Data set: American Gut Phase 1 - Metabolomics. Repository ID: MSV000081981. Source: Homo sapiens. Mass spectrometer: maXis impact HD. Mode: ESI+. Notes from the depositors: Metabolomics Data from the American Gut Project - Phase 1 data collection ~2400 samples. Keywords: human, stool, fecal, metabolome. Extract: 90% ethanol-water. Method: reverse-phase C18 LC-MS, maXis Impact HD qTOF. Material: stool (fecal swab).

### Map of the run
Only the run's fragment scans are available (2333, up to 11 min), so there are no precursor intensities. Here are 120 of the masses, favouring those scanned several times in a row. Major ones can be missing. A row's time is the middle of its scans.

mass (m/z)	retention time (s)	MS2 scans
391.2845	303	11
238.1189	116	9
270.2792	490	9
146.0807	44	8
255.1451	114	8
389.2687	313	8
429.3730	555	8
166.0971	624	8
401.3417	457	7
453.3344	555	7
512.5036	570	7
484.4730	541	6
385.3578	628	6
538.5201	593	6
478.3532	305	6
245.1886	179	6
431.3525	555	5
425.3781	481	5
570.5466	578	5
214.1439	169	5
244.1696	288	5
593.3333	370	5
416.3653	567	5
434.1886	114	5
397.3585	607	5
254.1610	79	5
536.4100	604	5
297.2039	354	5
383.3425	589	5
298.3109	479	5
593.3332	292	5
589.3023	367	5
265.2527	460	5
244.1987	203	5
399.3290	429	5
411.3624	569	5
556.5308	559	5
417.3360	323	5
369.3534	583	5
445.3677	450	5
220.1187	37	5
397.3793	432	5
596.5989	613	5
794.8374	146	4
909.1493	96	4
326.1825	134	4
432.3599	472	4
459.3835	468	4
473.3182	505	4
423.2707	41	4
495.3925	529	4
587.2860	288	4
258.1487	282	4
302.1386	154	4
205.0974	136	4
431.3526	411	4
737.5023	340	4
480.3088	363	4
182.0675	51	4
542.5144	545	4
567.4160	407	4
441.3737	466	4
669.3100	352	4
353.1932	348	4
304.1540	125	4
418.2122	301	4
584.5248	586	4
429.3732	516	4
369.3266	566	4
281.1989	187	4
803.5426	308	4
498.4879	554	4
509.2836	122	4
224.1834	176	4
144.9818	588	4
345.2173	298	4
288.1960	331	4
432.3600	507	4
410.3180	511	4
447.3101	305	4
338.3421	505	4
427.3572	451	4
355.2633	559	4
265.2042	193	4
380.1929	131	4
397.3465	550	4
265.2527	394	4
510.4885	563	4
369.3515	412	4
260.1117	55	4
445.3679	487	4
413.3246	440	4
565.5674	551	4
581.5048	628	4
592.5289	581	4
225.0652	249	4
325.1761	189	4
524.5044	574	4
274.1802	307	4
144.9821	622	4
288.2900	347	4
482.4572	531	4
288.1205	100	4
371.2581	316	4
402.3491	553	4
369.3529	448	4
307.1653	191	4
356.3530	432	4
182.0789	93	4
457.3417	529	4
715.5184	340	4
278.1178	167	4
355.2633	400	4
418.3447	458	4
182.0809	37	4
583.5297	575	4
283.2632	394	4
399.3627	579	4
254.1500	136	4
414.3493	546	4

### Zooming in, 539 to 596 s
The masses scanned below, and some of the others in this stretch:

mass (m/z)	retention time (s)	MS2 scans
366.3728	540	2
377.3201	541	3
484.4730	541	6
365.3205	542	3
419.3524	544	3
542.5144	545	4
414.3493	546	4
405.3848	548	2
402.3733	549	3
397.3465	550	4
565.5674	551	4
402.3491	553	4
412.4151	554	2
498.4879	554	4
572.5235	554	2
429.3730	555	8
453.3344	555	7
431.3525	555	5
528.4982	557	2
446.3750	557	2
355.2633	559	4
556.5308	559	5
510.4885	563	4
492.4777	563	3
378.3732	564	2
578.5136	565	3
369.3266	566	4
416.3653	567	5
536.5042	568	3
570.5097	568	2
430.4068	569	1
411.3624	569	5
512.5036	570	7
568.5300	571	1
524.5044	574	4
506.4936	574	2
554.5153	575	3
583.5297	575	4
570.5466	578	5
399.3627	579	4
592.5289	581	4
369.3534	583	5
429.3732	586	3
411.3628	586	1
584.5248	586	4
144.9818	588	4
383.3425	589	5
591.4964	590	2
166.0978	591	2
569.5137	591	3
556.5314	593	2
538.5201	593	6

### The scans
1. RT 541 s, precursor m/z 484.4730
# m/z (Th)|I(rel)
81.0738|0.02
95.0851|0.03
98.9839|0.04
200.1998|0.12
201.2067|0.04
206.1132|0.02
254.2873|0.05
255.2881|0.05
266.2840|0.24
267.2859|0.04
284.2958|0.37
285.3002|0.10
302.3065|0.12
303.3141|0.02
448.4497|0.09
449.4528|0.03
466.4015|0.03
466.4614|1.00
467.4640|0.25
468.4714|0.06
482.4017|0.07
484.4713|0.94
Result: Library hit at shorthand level: Cer 30:0;O2 | C30H61NO3 | [M+H]+.
Annotated peaks: 95.0851 C7H11+; 200.1998 C12H26NO+; 266.2840 C18H36N+; 448.4497 C30H58NO+; 466.4614 C30H60NO2+; 484.4713 C30H62NO3+ (precursor)

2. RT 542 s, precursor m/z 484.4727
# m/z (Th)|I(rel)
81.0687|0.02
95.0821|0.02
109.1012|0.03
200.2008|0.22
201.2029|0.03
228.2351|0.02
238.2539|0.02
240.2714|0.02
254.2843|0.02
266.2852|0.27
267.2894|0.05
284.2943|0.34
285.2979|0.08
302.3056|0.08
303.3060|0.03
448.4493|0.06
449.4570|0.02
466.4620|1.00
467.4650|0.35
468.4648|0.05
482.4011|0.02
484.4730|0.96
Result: C30H61NO3, seen as [M+H]+: Cer 30:0;O2. Sum composition; the individual chains are not resolved.
Annotated peaks: 109.1012 C8H13+; 200.2008 C12H26NO+; 254.2843 C17H36N+; 284.2943 C18H38NO+; 302.3056 C18H40NO2+; 448.4493 C30H58NO+; 466.4620 C30H60NO2+; 484.4730 C30H62NO3+ (precursor)

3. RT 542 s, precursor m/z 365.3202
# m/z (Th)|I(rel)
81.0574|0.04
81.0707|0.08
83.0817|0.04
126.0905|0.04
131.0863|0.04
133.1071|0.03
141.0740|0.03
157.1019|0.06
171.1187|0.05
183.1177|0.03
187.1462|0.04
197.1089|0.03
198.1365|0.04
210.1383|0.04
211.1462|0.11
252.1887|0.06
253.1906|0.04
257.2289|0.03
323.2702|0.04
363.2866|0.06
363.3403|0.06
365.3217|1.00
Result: Tentative composition C27H41+. This scan alone may not settle the call.

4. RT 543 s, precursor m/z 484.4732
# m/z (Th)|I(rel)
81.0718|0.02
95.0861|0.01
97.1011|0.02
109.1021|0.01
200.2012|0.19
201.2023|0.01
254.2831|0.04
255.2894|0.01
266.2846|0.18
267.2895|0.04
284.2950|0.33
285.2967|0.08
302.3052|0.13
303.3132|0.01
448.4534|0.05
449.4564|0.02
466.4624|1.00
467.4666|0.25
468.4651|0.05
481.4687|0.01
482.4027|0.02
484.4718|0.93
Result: [M+H]+ of Cer 30:0;O2, C30H61NO3; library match, given at the level the spectrum supports. Sum composition; the individual chains are not resolved.
Annotated peaks: 95.0861 C7H11+; 97.1011 C7H13+; 200.2012 C12H26NO+; 254.2831 C17H36N+; 266.2846 C18H36N+; 284.2950 C18H38NO+; 302.3052 C18H40NO2+; 466.4624 C30H60NO2+; 484.4718 C30H62NO3+ (precursor)

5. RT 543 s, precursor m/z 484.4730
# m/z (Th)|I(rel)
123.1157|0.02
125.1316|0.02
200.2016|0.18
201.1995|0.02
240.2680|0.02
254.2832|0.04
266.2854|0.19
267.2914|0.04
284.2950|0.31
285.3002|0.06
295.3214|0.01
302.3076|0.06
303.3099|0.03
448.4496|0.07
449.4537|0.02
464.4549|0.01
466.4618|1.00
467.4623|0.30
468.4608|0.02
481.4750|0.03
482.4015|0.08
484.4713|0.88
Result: Cer 30:0;O2, C30H61NO3, [M+H]+ (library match).
Annotated peaks: 200.2016 C12H26NO+; 254.2832 C17H36N+; 284.2950 C18H38NO+; 448.4496 C30H58NO+; 466.4618 C30H60NO2+; 484.4713 C30H62NO3+ (precursor)

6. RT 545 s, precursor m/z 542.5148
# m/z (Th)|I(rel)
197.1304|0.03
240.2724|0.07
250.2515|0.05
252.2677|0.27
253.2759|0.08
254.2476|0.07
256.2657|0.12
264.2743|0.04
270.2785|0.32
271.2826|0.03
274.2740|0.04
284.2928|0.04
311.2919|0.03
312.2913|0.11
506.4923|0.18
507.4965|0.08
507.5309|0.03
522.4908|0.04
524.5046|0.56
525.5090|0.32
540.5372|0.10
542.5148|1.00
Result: Ion C33H68NO4+, likely [M+H]+ of C33H67NO4; structure open. Likely class: Sphingolipids.
Annotated peaks: 252.2677 C17H34N+; 254.2476 C16H32NO+; 270.2785 C17H36NO+; 274.2740 C16H36NO2+; 506.4923 C33H64NO2+; 524.5046 C33H66NO3+; 542.5148 C33H68NO4+ (precursor)

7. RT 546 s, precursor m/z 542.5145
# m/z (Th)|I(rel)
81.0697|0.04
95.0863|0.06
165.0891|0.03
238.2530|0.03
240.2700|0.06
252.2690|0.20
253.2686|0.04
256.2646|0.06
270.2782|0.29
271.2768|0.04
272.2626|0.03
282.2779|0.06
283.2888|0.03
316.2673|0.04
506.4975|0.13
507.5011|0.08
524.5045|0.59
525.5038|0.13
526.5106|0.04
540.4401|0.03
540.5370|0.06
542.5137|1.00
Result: Ion C33H68NO4+, likely [M+H]+ of C33H67NO4; structure open. Likely class: Sphingolipids.
Annotated peaks: 81.0697 C6H9+; 95.0863 C7H11+; 238.2530 C16H32N+; 252.2690 C17H34N+; 270.2782 C17H36NO+; 282.2779 C18H36NO+; 524.5045 C33H66NO3+; 542.5137 C33H68NO4+ (precursor)

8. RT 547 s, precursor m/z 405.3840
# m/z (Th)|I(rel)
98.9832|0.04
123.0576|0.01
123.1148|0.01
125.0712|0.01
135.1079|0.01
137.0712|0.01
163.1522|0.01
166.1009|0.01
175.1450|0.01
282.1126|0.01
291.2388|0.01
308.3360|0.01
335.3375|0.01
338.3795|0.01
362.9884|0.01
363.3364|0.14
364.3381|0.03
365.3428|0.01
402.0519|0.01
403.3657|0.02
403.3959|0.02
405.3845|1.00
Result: Tentative composition C26H49N2O+. Another ion of the same compound would help confirm this.
Annotated peaks: 125.0712 C6H9N2O+; 137.0712 C7H9N2O+; 363.3364 C23H43N2O+; 405.3845 C26H49N2O+ (precursor)

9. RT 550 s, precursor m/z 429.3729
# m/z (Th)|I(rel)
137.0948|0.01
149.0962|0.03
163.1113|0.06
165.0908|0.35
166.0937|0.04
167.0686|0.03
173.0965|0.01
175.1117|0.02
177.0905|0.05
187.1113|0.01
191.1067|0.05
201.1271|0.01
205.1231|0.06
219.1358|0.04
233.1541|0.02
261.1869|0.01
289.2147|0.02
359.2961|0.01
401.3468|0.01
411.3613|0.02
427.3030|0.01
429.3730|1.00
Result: The ion is C29H49O2+.
Annotated peaks: 149.0962 C10H13O+; 163.1113 C11H15O+; 165.0908 C10H13O2+; 175.1117 C12H15O+; 177.0905 C11H13O2+; 191.1067 C12H15O2+; 233.1541 C15H21O2+; 289.2147 C19H29O2+; 411.3613 C29H47O+; 429.3730 C29H49O2+ (precursor)

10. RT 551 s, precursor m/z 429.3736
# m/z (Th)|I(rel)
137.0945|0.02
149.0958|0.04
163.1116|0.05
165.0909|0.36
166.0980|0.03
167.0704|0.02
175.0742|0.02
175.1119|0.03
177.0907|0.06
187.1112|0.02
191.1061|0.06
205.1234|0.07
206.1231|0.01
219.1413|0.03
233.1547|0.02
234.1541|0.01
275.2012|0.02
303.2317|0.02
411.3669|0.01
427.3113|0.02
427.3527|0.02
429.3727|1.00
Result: The ion is C29H49O2+. Likely class: Prenol lipids.
Possible structures (probability): Cc1c(C)c2c(c(C)c1O)C=CC(C)(CCCC(C)CCCC(C)CCCC(C)C)O2 as [M+H]+ 0.12; Tocopherylquinone, CC1=C(C)C(=O)C(CCC(C)(O)CCCC(C)CCCC(C)CCCC(C)C)=C(C)C1=O as [M+H-H2O]+ 0.09; Cc1c(C)c2c(c(C)c1O)CCC(C)(CCCC(C)CCCC(C)CCCC(C)(C)O)O2 as [M+H-H2O]+ 0.04; 13-hydroxy-alpha-tocopherol, Cc1c(C)c2c(c(C)c1O)CCC(C)(CCCC(C)CCCC(C)CCCC(C)CO)O2 as [M+H-H2O]+ 0.03; not listed 0.72
Annotated peaks: 149.0958 C10H13O+; 163.1116 C11H15O+; 165.0909 C10H13O2+; 175.0742 C11H11O2+; 175.1119 C12H15O+; 177.0907 C11H13O2+; 187.1112 C13H15O+; 191.1061 C12H15O2+; 275.2012 C18H27O2+; 303.2317 C20H31O2+; 429.3727 C29H49O2+ (precursor)

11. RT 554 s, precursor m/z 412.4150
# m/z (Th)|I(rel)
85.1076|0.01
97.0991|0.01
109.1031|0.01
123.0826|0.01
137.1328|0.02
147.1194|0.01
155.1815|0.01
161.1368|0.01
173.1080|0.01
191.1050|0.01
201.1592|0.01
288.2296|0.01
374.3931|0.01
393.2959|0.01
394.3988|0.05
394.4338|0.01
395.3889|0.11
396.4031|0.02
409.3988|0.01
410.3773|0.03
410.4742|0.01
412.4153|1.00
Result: The ion is C26H54NO2+.
Annotated peaks: 137.1328 C10H17+; 395.3889 C26H51O2+; 412.4153 C26H54NO2+ (precursor)

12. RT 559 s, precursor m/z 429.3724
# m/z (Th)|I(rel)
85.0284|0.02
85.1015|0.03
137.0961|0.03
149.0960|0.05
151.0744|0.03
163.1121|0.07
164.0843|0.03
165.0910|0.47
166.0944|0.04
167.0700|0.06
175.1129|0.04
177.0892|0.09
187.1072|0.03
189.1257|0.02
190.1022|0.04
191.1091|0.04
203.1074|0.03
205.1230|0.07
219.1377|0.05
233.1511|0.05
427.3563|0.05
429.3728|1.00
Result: The ion is C29H49O2+. Likely class: Prenol lipids.
Possible structures for C29H48O2 [M+H]+ (probability): Cc1c(C)c2c(c(C)c1O)CCC(C)(C=CCC(C)CCCC(C)CCCC(C)C)O2 0.26; not listed 0.74
Annotated peaks: 85.0284 C4H5O2+; 85.1015 C6H13+; 137.0961 C9H13O+; 149.0960 C10H13O+; 151.0744 C9H11O2+; 163.1121 C11H15O+; 165.0910 C10H13O2+; 203.1074 C13H15O2+; 205.1230 C13H17O2+; 219.1377 C14H19O2+; 429.3728 C29H49O2+ (precursor)

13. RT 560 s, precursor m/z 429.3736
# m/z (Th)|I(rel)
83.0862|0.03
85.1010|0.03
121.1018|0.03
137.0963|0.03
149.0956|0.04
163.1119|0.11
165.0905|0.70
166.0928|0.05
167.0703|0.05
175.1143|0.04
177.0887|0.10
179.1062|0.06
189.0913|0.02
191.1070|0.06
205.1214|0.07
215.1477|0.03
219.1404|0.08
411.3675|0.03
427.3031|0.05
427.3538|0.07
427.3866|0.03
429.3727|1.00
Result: The ion is C29H49O2+. Likely class: Prenol lipids.
Possible structures (probability): Cc1c(C)c2c(c(C)c1O)C=CC(C)(CCCC(C)CCCC(C)CCCC(C)C)O2 as [M+H]+ 0.12; Tocopherylquinone, CC1=C(C)C(=O)C(CCC(C)(O)CCCC(C)CCCC(C)CCCC(C)C)=C(C)C1=O as [M+H-H2O]+ 0.09; Cc1c(C)c2c(c(C)c1O)CCC(C)(CCCC(C)CCCC(C)CCCC(C)(C)O)O2 as [M+H-H2O]+ 0.04; 13-hydroxy-alpha-tocopherol, Cc1c(C)c2c(c(C)c1O)CCC(C)(CCCC(C)CCCC(C)CCCC(C)CO)O2 as [M+H-H2O]+ 0.03; not listed 0.72
Annotated peaks: 137.0963 C9H13O+; 149.0956 C10H13O+; 163.1119 C11H15O+; 165.0905 C10H13O2+; 179.1062 C11H15O2+; 191.1070 C12H15O2+; 205.1214 C13H17O2+; 429.3727 C29H49O2+ (precursor)

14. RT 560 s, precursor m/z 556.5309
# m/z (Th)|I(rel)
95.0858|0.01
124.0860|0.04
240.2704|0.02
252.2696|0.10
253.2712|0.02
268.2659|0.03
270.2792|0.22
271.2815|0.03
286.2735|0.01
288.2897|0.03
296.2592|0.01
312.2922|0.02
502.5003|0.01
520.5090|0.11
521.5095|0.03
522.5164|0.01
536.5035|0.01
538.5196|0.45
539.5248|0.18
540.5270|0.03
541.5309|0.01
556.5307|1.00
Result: Ion C34H70NO4+, likely [M+H]+ of C34H69NO4; structure open. Likely class: Sphingolipids.
Annotated peaks: 270.2792 C17H36NO+; 288.2897 C17H38NO2+; 520.5090 C34H66NO2+; 538.5196 C34H68NO3+; 556.5307 C34H70NO4+ (precursor)

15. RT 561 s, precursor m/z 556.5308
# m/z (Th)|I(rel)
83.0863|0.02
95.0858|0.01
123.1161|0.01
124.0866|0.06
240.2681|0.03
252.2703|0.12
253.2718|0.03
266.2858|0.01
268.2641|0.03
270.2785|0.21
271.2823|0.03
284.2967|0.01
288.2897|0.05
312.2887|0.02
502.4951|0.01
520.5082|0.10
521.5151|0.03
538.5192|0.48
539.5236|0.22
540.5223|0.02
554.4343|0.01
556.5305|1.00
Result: Ion C34H70NO4+, likely [M+H]+ of C34H69NO4; structure open.
Annotated peaks: 240.2681 C16H34N+; 268.2641 C17H34NO+; 270.2785 C17H36NO+; 288.2897 C17H38NO2+; 520.5082 C34H66NO2+; 538.5192 C34H68NO3+; 556.5305 C34H70NO4+ (precursor)

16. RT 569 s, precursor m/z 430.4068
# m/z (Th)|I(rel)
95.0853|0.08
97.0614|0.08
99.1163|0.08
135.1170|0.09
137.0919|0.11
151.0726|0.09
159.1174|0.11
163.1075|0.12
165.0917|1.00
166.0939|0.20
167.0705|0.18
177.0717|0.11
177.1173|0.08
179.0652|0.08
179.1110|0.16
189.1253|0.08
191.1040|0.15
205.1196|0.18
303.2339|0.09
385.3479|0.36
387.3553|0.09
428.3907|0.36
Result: Mass differences fit C2H7N to 385.3479. Low-mass fragments fit 167.0705 C9H11O3+, 163.1075 C6H15N2O3+, 135.1170 C10H15+, 99.1163 C7H15+, 95.0853 C7H11+.

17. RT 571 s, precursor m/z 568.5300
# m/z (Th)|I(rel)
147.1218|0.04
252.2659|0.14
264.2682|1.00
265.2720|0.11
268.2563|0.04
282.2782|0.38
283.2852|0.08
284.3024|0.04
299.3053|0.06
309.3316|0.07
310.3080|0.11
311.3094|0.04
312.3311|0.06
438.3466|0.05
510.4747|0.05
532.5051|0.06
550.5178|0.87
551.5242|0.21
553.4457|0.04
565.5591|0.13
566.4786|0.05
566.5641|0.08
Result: Ion C35H70NO4+, likely [M+H]+ of C35H69NO4; structure open.
Annotated peaks: 264.2682 C18H34N+; 282.2782 C18H36NO+; 550.5178 C35H68NO3+

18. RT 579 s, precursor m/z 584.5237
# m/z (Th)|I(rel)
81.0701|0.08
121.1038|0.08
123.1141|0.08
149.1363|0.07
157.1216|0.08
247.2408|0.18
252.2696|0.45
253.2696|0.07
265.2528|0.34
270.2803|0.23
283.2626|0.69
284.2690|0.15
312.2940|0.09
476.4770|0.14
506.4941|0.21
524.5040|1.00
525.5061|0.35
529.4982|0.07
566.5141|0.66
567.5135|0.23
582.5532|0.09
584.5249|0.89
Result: Ion C35H70NO5+, likely [M+H]+ of C35H69NO5; structure open.
Annotated peaks: 81.0701 C6H9+; 157.1216 C9H17O2+; 247.2408 C18H31+; 265.2528 C18H33O+; 283.2626 C18H35O2+; 506.4941 C33H64NO2+; 524.5040 C33H66NO3+; 566.5141 C35H68NO4+; 584.5249 C35H70NO5+ (precursor)

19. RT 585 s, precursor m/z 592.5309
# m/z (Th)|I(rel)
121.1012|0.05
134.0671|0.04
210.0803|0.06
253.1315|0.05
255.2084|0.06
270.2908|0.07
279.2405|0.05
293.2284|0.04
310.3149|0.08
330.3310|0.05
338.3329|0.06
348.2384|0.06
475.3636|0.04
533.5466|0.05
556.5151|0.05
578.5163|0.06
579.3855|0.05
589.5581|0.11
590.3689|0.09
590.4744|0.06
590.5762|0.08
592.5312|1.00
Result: Tentative composition C37H70NO4+. This scan alone may not settle the call.

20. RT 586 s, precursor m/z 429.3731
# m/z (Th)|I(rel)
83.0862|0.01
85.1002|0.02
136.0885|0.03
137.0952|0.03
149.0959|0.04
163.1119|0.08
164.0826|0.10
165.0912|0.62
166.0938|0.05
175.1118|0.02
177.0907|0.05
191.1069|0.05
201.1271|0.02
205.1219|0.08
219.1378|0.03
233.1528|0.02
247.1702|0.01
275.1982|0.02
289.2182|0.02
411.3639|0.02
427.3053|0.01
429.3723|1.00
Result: Ion C29H49O2+, likely [M+H]+ of C29H48O2; structure open.
Annotated peaks: 137.0952 C9H13O+; 149.0959 C10H13O+; 163.1119 C11H15O+; 164.0826 C10H12O2+•; 165.0912 C10H13O2+; 177.0907 C11H13O2+; 191.1069 C12H15O2+; 205.1219 C13H17O2+; 219.1378 C14H19O2+; 429.3723 C29H49O2+ (precursor)

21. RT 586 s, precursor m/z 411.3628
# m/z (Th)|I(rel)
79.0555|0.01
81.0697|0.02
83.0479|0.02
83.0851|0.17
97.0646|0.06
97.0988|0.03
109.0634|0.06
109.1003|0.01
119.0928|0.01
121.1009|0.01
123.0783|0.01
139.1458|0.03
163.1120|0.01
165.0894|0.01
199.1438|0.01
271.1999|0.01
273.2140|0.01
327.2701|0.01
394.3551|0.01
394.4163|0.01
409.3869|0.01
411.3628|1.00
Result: Tentative composition C29H47O+. This scan alone may not settle the call.
Possible structures for C29H46O [M+H]+ (probability): Stigmasta-4,22-dien-3-one, CCC(C=CC(C)C1CCC2C3CCC4=CC(=O)CCC4(C)C3CCC12C)C(C)C 0.11; CC(C)=C(C)CCC(C)C1CCC2C3C(C)CC4=CC(=O)CCC4(C)C3CCC12C 0.07; C=C(CCC(C)C1CCC2C3CCC4=CC(=O)CCC4(C)C3CCC12C)C(C)(C)C 0.03; CCC(=CCC(C)C)C(C)C1CCC2C3CCC4=CC(=O)CCC4(C)C3CCC12C 0.03; not listed 0.76
Annotated peaks: 81.0697 C6H9+; 83.0851 C6H11+; 97.0646 C6H9O+; 109.1003 C8H13+; 121.1009 C9H13+; 163.1120 C11H15O+; 411.3628 C29H47O+ (precursor)

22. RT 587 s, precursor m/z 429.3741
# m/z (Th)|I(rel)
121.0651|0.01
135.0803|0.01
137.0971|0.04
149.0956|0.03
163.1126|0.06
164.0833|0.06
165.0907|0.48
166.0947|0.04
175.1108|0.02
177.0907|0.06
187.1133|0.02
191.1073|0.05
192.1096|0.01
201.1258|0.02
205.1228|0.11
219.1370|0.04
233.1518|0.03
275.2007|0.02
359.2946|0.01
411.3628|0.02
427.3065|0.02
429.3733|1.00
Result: Ion C29H49O2+, likely [M+H]+ of C29H48O2; structure open.
Annotated peaks: 149.0956 C10H13O+; 164.0833 C10H12O2+•; 165.0907 C10H13O2+; 175.1108 C12H15O+; 177.0907 C11H13O2+; 191.1073 C12H15O2+; 205.1228 C13H17O2+; 219.1370 C14H19O2+; 411.3628 C29H47O+; 429.3733 C29H49O2+ (precursor)

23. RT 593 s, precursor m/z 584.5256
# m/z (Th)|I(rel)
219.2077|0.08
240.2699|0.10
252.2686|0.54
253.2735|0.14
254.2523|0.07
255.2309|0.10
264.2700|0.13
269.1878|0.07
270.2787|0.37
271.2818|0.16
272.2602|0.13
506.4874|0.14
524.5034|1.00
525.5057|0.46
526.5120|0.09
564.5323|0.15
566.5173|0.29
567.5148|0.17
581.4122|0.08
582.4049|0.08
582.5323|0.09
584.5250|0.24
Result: The ion is C35H70NO5+. This scan alone may not settle the call.
Annotated peaks: 252.2686 C17H34N+; 255.2309 C16H31O2+; 270.2787 C17H36NO+; 524.5034 C33H66NO3+; 584.5250 C35H70NO5+ (precursor)

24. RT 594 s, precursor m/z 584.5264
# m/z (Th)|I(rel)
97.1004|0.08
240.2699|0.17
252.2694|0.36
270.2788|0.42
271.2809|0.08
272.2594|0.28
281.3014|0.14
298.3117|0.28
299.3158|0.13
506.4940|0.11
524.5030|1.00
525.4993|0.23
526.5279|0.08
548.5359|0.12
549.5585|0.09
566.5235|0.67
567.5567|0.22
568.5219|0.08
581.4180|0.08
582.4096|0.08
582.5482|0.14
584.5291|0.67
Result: Low-mass fragments fit 97.1004 C7H13+.

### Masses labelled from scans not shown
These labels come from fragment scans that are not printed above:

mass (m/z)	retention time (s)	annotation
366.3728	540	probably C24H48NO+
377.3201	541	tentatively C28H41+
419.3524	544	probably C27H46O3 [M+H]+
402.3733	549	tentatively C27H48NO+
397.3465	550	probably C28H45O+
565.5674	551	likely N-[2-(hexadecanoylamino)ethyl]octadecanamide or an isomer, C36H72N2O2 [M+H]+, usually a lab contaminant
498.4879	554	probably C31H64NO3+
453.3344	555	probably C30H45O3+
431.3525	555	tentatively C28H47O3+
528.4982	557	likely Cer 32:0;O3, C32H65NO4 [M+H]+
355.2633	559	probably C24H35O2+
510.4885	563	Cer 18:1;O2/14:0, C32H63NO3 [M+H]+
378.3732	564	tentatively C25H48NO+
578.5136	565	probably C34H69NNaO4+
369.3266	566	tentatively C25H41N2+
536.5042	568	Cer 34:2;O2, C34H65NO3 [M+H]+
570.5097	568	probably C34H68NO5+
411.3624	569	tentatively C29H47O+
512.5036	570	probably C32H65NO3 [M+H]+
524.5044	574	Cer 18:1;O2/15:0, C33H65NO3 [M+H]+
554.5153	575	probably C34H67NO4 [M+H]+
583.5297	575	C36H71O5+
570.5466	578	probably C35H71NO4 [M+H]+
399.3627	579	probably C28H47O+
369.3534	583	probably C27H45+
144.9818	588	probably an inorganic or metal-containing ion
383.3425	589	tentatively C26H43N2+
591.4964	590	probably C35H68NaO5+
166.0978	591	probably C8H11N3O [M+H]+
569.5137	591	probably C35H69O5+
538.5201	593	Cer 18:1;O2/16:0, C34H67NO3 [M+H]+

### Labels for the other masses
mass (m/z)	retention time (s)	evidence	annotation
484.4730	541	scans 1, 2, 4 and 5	putatively Cer 30:0;O2, C30H61NO3 [M+H]+
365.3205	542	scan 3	tentatively C27H41+
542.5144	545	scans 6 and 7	probably C33H67NO4 [M+H]+
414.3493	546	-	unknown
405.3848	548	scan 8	tentatively C26H49N2O+
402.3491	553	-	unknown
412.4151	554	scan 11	C26H54NO2+
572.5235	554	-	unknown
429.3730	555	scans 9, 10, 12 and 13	C29H49O2+
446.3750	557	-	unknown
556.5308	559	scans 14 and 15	probably C34H69NO4 [M+H]+
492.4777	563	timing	probably [M+H-H2O]+ of the molecule that gives 510.4885 (Cer 18:1;O2/14:0)
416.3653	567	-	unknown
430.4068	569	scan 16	unknown
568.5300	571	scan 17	probably C35H69NO4 [M+H]+
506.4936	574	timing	probably [M+H-H2O]+ of the molecule that gives 524.5044 (Cer 18:1;O2/15:0)
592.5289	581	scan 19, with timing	tentatively C37H70NO4+, though it may just be [M+Na]+ of the molecule that gives 570.5466 (C35H71NO4)
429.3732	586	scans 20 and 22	probably C29H48O2 [M+H]+
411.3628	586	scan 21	tentatively C29H47O+
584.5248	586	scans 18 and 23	probably C35H69NO5 [M+H]+
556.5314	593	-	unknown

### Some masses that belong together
- At 563 s, 2 masses probably come from one molecule, Cer 18:1;O2/14:0 (C32H63NO3): 510.4885 [M+H]+ and 492.4777 [M+H-H2O]+.
- At 574 s, 2 masses probably come from one molecule, Cer 18:1;O2/15:0 (C33H65NO3): 524.5044 [M+H]+ and 506.4936 [M+H-H2O]+.